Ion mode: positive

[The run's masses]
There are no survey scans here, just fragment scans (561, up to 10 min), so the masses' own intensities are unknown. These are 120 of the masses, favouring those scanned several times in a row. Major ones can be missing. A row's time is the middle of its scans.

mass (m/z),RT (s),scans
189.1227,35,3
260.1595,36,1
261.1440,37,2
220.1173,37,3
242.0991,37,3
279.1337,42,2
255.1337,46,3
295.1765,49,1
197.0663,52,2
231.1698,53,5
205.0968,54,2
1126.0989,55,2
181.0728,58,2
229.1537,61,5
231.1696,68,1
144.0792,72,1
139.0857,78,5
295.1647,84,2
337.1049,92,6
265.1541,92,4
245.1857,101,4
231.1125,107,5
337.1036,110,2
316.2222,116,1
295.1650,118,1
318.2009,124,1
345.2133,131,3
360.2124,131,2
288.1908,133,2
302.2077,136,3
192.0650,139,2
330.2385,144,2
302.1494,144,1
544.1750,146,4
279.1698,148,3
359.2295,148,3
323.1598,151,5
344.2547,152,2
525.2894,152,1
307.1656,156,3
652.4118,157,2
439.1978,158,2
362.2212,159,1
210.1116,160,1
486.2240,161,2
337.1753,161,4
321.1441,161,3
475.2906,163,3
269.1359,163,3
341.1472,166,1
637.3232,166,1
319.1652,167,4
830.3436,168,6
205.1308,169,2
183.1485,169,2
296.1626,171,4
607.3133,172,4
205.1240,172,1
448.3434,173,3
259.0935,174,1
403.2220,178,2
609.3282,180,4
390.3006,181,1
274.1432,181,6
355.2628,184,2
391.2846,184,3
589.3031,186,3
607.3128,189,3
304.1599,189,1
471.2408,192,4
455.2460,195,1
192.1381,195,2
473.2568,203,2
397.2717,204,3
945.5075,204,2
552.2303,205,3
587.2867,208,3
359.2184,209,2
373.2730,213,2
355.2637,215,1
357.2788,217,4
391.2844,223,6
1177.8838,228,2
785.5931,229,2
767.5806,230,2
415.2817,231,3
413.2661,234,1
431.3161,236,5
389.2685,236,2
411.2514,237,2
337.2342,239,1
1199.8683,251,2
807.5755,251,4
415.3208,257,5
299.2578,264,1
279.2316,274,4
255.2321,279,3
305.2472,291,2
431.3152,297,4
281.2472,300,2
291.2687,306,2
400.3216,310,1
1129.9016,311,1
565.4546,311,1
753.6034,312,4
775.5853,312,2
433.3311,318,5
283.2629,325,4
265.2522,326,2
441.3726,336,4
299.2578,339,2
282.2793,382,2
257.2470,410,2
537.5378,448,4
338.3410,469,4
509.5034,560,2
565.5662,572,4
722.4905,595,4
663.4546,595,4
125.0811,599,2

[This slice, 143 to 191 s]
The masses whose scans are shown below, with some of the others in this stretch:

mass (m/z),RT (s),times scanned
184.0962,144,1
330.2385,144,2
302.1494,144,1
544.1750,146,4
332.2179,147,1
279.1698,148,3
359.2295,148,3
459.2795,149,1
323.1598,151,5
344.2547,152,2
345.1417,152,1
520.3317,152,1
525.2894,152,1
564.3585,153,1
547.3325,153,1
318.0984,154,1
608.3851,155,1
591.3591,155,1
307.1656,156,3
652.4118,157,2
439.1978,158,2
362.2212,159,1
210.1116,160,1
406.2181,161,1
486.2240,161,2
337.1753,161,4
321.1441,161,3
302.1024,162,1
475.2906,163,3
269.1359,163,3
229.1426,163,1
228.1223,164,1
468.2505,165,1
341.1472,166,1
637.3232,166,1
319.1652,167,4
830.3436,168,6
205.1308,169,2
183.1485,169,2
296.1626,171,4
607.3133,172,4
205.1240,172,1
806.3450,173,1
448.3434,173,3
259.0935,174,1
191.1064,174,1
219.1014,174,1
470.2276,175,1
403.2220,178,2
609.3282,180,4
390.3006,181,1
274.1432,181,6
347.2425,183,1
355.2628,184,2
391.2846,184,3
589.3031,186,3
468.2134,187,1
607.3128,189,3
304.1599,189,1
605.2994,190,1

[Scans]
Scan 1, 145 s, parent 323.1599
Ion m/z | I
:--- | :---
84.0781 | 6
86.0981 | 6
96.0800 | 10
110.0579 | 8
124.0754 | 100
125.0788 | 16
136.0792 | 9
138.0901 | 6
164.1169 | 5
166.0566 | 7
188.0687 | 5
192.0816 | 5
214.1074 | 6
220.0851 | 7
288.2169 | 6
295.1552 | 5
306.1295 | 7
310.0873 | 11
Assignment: Ion C16H23N2O5+, likely [M+H]+ of C16H22N2O5; structure open. This scan alone may not settle the call.
Assigned peaks: m/z 214.1074 C10H16NO4+; m/z 188.0687 C11H10NO2+; m/z 138.0901 C8H12NO+; m/z 124.0754 C7H10NO+; m/z 96.0800 C6H10N+

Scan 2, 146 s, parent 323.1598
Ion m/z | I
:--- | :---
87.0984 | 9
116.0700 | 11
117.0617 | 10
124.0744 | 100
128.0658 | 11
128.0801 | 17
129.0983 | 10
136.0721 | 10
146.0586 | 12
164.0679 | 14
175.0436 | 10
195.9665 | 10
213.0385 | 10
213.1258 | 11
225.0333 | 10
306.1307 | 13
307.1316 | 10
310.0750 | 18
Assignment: Ion formula probably C16H23N2O5+.
Assigned peaks: m/z 306.1307 C16H20NO5+ loss of NH3; m/z 213.1258 C15H17O+; m/z 146.0586 C9H8NO+; m/z 124.0744 C7H10NO+; m/z 116.0700 C5H10NO2+

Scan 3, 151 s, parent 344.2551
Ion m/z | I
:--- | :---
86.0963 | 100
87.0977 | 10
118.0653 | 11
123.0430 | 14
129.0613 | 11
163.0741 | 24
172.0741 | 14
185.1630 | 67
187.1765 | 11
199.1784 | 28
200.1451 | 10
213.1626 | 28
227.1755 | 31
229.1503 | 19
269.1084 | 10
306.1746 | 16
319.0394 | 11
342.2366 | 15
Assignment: Ion formula probably C17H34N3O4+.
Assigned peaks: m/z 227.1755 C12H23N2O2+; m/z 213.1626 C16H21+; m/z 199.1784 C11H23N2O+; m/z 185.1630 C10H21N2O+; m/z 172.0741 C11H10NO+; m/z 163.0741 C10H11O2+; m/z 123.0430 C7H7O2+; m/z 118.0653 C8H8N+; m/z 86.0963 C5H12N+
Candidates for C17H33N3O4 [M+H]+, with the chance of each: Ile-Ile-Val, CCC(C)C(N)C(=O)NC(C(=O)NC(C(=O)O)C(C)C)C(C)CC 19%; Leu-Val-Ile, CCC(C)C(NC(=O)C(NC(=O)C(N)CC(C)C)C(C)C)C(=O)O 6%; Val-Ile-Leu, CCC(C)C(NC(=O)C(N)C(C)C)C(=O)NC(CC(C)C)C(=O)O 4%; Leu-Ile-Val, CCC(C)C(NC(=O)C(N)CC(C)C)C(=O)NC(C(=O)O)C(C)C 4%; Leu-Val-Leu, CC(C)CC(N)C(=O)NC(C(=O)NC(CC(C)C)C(=O)O)C(C)C 4%; something else 63%

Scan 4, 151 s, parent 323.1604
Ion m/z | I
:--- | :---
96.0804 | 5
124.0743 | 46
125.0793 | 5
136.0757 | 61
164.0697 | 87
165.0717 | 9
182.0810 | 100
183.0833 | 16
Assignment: Ion formula probably C16H23N2O5+.
Assigned peaks: m/z 182.0810 C9H12NO3+; m/z 164.0697 C9H10NO2+; m/z 136.0757 C8H10NO+; m/z 124.0743 C7H10NO+; m/z 96.0804 C6H10N+

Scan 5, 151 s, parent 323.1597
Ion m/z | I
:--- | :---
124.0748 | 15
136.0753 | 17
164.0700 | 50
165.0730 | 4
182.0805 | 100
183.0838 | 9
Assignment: Ion formula probably C16H23N2O5+.
Assigned peaks: m/z 182.0805 C9H12NO3+; m/z 164.0700 C9H10NO2+; m/z 136.0753 C8H10NO+; m/z 124.0748 C7H10NO+

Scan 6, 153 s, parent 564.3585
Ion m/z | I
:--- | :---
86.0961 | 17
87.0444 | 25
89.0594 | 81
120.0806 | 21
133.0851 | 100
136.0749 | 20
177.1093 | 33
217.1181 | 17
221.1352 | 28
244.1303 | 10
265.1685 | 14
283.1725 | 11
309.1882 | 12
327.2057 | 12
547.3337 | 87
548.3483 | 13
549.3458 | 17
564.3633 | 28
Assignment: Composition C24H54NO13+; not identified further.
Assigned peaks: m/z 564.3633 C24H54NO13+ (precursor); m/z 547.3337 C24H51O13+ loss of NH3; m/z 309.1882 C14H29O7+; m/z 283.1725 C12H27O7+; m/z 133.0851 C6H13O3+; m/z 89.0594 C4H9O2+; m/z 87.0444 C4H7O2+

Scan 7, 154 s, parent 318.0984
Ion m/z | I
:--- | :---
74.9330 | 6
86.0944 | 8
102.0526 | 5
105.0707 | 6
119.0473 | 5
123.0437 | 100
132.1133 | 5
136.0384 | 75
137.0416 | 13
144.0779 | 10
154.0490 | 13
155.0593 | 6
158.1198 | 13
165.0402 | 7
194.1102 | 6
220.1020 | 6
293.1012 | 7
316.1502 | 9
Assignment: Ion C16H16NO6+, likely [M+H]+ of C16H15NO6; structure open.
Assigned peaks: m/z 154.0490 C7H8NO3+; m/z 136.0384 C7H6NO2+; m/z 123.0437 C7H7O2+

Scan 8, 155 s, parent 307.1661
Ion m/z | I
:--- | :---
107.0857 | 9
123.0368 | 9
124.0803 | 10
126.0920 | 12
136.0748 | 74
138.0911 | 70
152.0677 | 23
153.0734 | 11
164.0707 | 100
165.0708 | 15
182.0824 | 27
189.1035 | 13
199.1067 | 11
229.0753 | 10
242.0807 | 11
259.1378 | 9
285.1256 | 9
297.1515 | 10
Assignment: Ion formula probably C16H23N2O4+. This scan alone may not settle the call.
Assigned peaks: m/z 199.1067 C9H15N2O3+; m/z 164.0707 C9H10NO2+; m/z 138.0911 C8H12NO+; m/z 136.0748 C8H10NO+; m/z 107.0857 C8H11+

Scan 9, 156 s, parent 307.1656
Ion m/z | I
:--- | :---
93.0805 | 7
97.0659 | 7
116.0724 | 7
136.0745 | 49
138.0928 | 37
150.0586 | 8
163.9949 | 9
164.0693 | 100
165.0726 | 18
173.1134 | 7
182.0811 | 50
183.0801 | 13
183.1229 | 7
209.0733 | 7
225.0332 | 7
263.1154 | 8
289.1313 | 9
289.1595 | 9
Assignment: Ion formula probably C16H23N2O4+.
Assigned peaks: m/z 183.0801 C13H11O+; m/z 182.0811 C9H12NO3+; m/z 164.0693 C9H10NO2+; m/z 136.0745 C8H10NO+

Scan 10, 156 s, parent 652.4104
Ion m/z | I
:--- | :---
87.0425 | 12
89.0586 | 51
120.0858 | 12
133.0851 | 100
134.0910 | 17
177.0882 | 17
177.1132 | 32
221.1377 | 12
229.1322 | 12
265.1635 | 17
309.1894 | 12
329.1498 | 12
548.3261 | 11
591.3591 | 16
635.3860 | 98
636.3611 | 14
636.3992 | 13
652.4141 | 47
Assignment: Composition C28H62NO15+; not identified further.
Assigned peaks: m/z 652.4141 C28H62NO15+ (precursor); m/z 635.3860 C28H59O15+ loss of NH3; m/z 591.3591 C26H55O14+ loss of C2H7NO; m/z 548.3261 C23H50NO13+; m/z 309.1894 C14H29O7+; m/z 265.1635 C12H25O6+; m/z 221.1377 C10H21O5+; m/z 177.1132 C11H15NO+•; m/z 133.0851 C6H13O3+; m/z 89.0586 C4H9O2+

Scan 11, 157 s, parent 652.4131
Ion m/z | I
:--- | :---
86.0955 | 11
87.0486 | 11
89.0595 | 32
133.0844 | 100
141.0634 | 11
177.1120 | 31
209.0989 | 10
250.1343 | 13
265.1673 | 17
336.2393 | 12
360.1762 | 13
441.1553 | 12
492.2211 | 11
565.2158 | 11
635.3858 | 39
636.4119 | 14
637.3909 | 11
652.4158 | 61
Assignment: Precursor loses NH3 to 635.3858. Small ions: 89.0595 C4H9O2+, 86.0955 C5H12N+. Often a marker: 89.0595 (polyethylene glycol unit); isomers are possible.

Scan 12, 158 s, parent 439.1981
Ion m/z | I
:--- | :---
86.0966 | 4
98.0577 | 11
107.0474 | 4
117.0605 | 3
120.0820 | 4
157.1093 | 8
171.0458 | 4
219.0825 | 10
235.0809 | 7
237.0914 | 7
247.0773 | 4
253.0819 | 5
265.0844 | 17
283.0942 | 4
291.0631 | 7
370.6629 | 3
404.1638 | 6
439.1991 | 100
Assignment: Ion formula probably C23H27N4O5+.
Assigned peaks: m/z 439.1991 C23H27N4O5+ (precursor); m/z 291.0631 C18H11O4+; m/z 265.0844 C17H13O3+; m/z 253.0819 C11H13N2O5+; m/z 237.0914 C16H13O2+; m/z 235.0809 C10H11N4O3+; m/z 107.0474 C5H5N3+•; m/z 86.0966 C5H12N+

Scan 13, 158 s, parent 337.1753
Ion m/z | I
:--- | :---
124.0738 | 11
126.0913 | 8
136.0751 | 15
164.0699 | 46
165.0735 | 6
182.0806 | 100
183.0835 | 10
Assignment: Ion C17H25N2O5+, likely [M+H]+ of C17H24N2O5; structure open. This scan alone may not settle the call.
Assigned peaks: m/z 182.0806 C9H12NO3+; m/z 164.0699 C9H10NO2+; m/z 136.0751 C8H10NO+; m/z 126.0913 C7H12NO+

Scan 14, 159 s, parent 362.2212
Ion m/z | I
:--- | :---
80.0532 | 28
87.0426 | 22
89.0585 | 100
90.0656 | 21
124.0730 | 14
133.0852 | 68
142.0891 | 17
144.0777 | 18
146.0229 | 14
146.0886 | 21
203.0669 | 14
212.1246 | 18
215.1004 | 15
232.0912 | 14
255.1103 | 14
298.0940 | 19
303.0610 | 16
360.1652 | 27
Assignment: Small ions: 89.0585 C4H9O2+, 87.0426 C4H7O2+. Often a marker: 89.0585 (polyethylene glycol unit); isomers are possible.

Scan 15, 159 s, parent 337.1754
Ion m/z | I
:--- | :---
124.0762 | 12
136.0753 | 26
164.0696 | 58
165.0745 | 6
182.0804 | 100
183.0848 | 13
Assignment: Ion C17H25N2O5+, likely [M+H]+ of C17H24N2O5; structure open. This scan alone may not settle the call.
Assigned peaks: m/z 182.0804 C9H12NO3+; m/z 164.0696 C9H10NO2+; m/z 136.0753 C8H10NO+; m/z 124.0762 C7H10NO+

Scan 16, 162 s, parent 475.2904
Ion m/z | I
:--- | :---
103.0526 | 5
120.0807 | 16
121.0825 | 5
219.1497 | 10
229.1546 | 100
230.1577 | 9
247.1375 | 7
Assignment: Ion C25H39N4O5+, likely [M+H]+ of C25H38N4O5; structure open.
Assigned peaks: m/z 247.1375 C9H19N4O4+; m/z 229.1546 C11H21N2O3+; m/z 219.1497 C13H19N2O+; m/z 120.0807 C8H10N+
Candidates for C25H38N4O5 [M+H]+, with the chance of each: CCC(C)C(NC(=O)C1CCCN1C(=O)C(Cc1ccccc1)NC(=O)C(N)C(C)C)C(=O)O (in silico) 12%; CC(C)CC(NC(=O)C1CCCN1C(=O)C(Cc1ccccc1)NC(=O)C(N)C(C)C)C(=O)O (in silico) 5%; something else 83%

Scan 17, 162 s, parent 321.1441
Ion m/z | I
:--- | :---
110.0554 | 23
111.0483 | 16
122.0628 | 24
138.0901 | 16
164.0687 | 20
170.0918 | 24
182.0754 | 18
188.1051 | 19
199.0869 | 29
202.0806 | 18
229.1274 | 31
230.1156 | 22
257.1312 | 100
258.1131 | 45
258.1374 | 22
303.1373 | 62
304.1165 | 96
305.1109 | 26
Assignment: Ion formula probably C16H21N2O5+. This scan alone may not settle the call.

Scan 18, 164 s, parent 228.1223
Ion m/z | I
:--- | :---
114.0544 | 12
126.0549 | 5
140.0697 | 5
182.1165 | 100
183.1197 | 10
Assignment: Ion C11H18NO4+, likely [M+H]+ of C11H17NO4; structure open. Class: Carboxylic acids and derivatives.
Assigned peaks: m/z 182.1165 C10H16NO2+ loss of CH2O2; m/z 140.0697 C7H10NO2+ loss of C4H8O2; m/z 126.0549 C6H8NO2+; m/z 114.0544 C5H8NO2+
Candidates for C11H17NO4 [M+H]+, with the chance of each: 2-(2,6-dioxopiperidin-1-yl)-4-methylpentanoic acid, CC(C)CC(C(=O)O)N1C(=O)CCCC1=O 14%; 2-(2,6-dioxopiperidin-1-yl)-3-methylpentanoic acid, CCC(C)C(C(=O)O)N1C(=O)CCCC1=O 14%; 2-(2,6-dioxopiperidin-1-yl)hexanoic acid, CCCCC(C(=O)O)N1C(=O)CCCC1=O 8%; something else 64%

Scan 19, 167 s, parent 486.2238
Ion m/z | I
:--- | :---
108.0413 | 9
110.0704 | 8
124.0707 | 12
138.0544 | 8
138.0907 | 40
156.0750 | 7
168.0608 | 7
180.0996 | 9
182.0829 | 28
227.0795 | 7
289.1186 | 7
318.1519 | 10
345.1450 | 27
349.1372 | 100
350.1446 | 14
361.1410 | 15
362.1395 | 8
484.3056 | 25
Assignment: Small ions: 110.0704 C5H8N3+. Ranked ion formulas (unconfirmed): C25H32N3O7+ 0.39.

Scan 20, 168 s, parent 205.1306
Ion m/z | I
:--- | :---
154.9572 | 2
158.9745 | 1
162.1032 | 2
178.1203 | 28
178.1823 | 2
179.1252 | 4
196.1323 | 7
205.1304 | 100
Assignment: Composition C10H18N2NaO+; not identified further.
Assigned peaks: m/z 205.1304 C10H18N2NaO+ (precursor); m/z 178.1203 C9H17NNaO+ loss of HCN

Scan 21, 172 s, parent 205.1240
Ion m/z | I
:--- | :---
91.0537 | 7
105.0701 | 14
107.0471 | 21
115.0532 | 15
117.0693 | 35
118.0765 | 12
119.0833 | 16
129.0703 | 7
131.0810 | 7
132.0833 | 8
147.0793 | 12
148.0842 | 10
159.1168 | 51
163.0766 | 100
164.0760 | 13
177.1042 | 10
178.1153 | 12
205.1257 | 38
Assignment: Precursor loses C3H6 to 163.0766, CH2O2 to 159.1168. Small ions: 159.1168 C12H15+, 129.0703 C10H9+, 105.0701 C8H9+.

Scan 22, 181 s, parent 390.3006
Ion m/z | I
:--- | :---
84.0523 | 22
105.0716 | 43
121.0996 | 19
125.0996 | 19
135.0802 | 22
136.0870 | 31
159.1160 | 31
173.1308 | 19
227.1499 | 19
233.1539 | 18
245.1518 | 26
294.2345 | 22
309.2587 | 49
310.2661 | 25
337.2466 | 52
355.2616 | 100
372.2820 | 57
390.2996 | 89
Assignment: Composition C24H40NO3+; not identified further.
Assigned peaks: m/z 390.2996 C24H40NO3+ (precursor); m/z 355.2616 C24H35O2+ loss of H2O + NH3; m/z 310.2661 C23H34+•; m/z 309.2587 C23H33+; m/z 294.2345 C22H30+•; m/z 245.1518 C16H21O2+; m/z 233.1539 C15H21O2+; m/z 173.1308 C13H17+; m/z 159.1160 C12H15+; m/z 136.0870 C9H12O+•; m/z 135.0802 C9H11O+; m/z 121.0996 C9H13+

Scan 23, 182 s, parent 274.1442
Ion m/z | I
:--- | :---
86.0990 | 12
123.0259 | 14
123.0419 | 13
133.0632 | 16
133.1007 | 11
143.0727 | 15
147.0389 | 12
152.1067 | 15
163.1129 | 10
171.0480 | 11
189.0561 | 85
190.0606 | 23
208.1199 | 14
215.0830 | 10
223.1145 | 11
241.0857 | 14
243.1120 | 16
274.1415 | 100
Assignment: Ion C16H20NO3+, likely [M+H]+ of C16H19NO3; structure open.

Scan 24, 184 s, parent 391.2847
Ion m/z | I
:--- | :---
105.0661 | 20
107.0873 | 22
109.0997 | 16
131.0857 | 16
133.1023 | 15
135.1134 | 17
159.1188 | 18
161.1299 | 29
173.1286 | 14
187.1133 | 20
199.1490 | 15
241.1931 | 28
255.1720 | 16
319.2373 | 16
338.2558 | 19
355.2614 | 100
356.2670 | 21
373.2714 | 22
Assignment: Composition C24H39O4+; not identified further.

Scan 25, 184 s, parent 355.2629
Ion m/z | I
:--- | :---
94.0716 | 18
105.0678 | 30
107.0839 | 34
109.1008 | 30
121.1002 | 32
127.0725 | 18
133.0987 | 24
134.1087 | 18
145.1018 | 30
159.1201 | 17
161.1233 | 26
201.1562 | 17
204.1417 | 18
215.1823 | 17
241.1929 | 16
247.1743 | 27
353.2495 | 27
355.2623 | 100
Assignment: Ion formula probably C24H35O2+. Some main peaks are unassigned, so the spectrum may be mixed.

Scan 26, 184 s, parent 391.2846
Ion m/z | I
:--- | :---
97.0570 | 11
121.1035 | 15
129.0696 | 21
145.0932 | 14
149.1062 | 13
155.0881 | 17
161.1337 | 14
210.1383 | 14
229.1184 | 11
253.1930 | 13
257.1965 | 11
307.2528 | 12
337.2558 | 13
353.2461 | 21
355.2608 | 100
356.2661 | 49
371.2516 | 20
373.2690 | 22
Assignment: Composition C24H39O4+; not identified further. Some main peaks are unassigned, so the spectrum may be mixed.

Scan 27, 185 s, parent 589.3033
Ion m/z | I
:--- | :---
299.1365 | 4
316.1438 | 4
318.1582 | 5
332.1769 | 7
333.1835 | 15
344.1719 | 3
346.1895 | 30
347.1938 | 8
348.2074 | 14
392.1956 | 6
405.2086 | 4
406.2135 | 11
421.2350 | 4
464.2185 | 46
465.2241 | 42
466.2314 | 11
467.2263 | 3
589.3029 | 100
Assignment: Ion C33H41N4O6+, likely [M+H]+ of C33H40N4O6; structure open. Class: Tetrapyrroles and derivatives.
Assigned peaks: m/z 466.2314 C26H32N3O5+; m/z 465.2241 C28H33O6+; m/z 392.1956 C23H26N3O3+; m/z 346.1895 C22H24N3O+; m/z 333.1835 C23H25O2+; m/z 332.1769 C23H24O2+•; m/z 318.1582 C20H20N3O+; m/z 316.1438 C20H18N3O+; m/z 299.1365 C17H19N2O3+
Candidates for C33H40N4O6 [M+H]+, with the chance of each: CC=C1C(=CC2=NC(=Cc3[nH]c(CC4NC(=O)C(CC)=C4C)c(C)c3CCC(=O)O)C(CCC(=O)O)=C2C)NC(=O)C1C (in silico) 10%; something else 90%

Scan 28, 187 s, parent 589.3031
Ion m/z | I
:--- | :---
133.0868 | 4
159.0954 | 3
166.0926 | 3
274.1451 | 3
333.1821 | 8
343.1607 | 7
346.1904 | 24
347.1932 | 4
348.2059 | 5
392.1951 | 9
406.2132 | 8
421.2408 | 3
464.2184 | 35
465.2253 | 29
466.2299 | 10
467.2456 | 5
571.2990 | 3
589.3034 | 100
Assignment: Ion formula probably C33H41N4O6+.
Assigned peaks: m/z 589.3034 C33H41N4O6+ (precursor); m/z 467.2456 C29H31N4O2+; m/z 465.2253 C28H33O6+; m/z 421.2408 C21H33N4O5+; m/z 392.1951 C23H26N3O3+; m/z 348.2059 C22H26N3O+; m/z 346.1904 C22H24N3O+; m/z 343.1607 C14H23N4O6+
Candidates for C33H40N4O6 [M+H]+, with the chance of each: C=CC1=C(C)C(CC2=NC(=Cc3[nH]c(CC4NC(=O)C(C)=C4CC)c(C)c3CCC(=O)O)C(CCC(=O)O)=C2C)NC1=O 39%; CCC1=C(C)C(C=c2[nH]c(=Cc3[nH]c(CC4NC(=O)C(C)=C4CC)c(C)c3CCC(=O)O)c(CCC(=O)O)c2C)=NC1=O 5%; CCC1=C(C)C(=O)N=C1C=c1[nH]c(=Cc2[nH]c(CC3NC(=O)C(CC)=C3C)c(C)c2CCC(=O)O)c(CCC(=O)O)c1C 4%; something else 52%

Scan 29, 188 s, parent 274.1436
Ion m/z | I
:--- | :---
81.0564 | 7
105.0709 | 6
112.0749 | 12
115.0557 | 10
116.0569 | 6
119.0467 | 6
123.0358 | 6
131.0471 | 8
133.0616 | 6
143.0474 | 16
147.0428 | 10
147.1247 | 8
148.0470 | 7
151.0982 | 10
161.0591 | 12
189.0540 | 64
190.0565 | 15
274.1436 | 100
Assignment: Ion C16H20NO3+, likely [M+H]+ of C16H19NO3; structure open. This scan alone may not settle the call.
Assigned peaks: m/z 274.1436 C16H20NO3+ (precursor); m/z 189.0540 C11H9O3+ loss of C5H11N; m/z 161.0591 C10H9O2+; m/z 151.0982 C9H13NO+•; m/z 147.0428 C9H7O2+; m/z 112.0749 C6H10NO+
Candidates for C16H19NO3 [M+H]+, with the chance of each: O=C(C=CC=Cc1ccc(O)c(O)c1)N1CCCCC1 20%; something else 80%

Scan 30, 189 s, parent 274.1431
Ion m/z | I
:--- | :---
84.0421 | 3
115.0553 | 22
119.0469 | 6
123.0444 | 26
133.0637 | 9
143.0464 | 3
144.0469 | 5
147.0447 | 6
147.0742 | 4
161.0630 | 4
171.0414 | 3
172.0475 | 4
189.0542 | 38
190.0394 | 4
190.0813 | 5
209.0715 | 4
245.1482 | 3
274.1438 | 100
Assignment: Composition C16H20NO3+; not identified further. This scan alone may not settle the call.
Assigned peaks: m/z 274.1438 C16H20NO3+ (precursor); m/z 189.0542 C11H9O3+ loss of C5H11N; m/z 133.0637 C9H9O+; m/z 123.0444 C7H7O2+

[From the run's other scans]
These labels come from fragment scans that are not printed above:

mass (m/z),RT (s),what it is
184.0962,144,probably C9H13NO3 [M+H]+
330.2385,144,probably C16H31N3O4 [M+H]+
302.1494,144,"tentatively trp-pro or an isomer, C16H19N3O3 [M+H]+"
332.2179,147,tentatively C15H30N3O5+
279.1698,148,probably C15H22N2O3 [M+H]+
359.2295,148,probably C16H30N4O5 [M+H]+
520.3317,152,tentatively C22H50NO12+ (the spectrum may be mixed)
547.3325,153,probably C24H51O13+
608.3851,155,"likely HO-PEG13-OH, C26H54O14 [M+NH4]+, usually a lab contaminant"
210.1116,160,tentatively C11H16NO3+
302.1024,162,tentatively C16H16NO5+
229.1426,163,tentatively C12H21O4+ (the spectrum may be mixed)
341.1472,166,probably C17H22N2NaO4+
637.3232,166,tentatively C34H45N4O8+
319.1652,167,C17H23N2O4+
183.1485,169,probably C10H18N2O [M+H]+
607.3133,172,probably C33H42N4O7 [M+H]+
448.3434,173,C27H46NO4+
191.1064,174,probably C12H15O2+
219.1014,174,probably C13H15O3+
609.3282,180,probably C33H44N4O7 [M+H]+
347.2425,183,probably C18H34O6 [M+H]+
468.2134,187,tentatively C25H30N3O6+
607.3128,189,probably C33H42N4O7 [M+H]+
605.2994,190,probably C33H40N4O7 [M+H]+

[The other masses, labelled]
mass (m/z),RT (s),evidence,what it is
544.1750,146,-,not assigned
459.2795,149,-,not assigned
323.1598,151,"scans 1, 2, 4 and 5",probably C16H22N2O5 [M+H]+
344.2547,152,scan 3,tentatively C17H34N3O4+
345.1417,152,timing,probably [M+Na]+ of the molecule that gives 323.1598 (C16H22N2O5)
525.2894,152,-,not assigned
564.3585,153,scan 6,C24H54NO13+
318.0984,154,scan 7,probably C16H15NO6 [M+H]+
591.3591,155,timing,"probably [M+H]+ of the molecule that gives 608.3851 (likely HO-PEG13-OH), usually a lab contaminant"
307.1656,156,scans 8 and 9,tentatively C16H23N2O4+
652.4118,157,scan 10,C28H62NO15+
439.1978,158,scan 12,tentatively C23H27N4O5+
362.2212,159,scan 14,not assigned
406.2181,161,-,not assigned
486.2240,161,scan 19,not assigned
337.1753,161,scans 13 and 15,probably C17H24N2O5 [M+H]+
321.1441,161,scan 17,tentatively C16H21N2O5+
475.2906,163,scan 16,probably C25H38N4O5 [M+H]+
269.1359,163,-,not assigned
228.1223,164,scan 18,probably C11H17NO4 [M+H]+
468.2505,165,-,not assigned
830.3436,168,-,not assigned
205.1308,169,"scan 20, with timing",probably [M+Na]+ of the molecule that gives 183.1485 (C10H18N2O)
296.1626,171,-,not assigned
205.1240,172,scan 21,not assigned
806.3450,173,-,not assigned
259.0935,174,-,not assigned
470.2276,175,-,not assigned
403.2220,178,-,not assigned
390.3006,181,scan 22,C24H40NO3+
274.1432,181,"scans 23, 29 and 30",probably C16H19NO3 [M+H]+
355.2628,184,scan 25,tentatively C24H35O2+ (the spectrum may be mixed)
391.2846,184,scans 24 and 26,probably C24H39O4+
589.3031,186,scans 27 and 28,probably C33H40N4O6 [M+H]+
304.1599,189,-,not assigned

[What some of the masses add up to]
- At 151 s, 2 masses probably come from one molecule, C16H22N2O5: 323.1598 [M+H]+ and 345.1417 [M+Na]+.
- At 155 s, 2 masses probably come from one molecule, likely HO-PEG13-OH (C26H54O14), usually a lab contaminant: 608.3851 [M+NH4]+ and 591.3591 [M+H]+.
- At 169 s, 2 masses probably come from one molecule, C10H18N2O: 183.1485 [M+H]+ and 205.1308 [M+Na]+.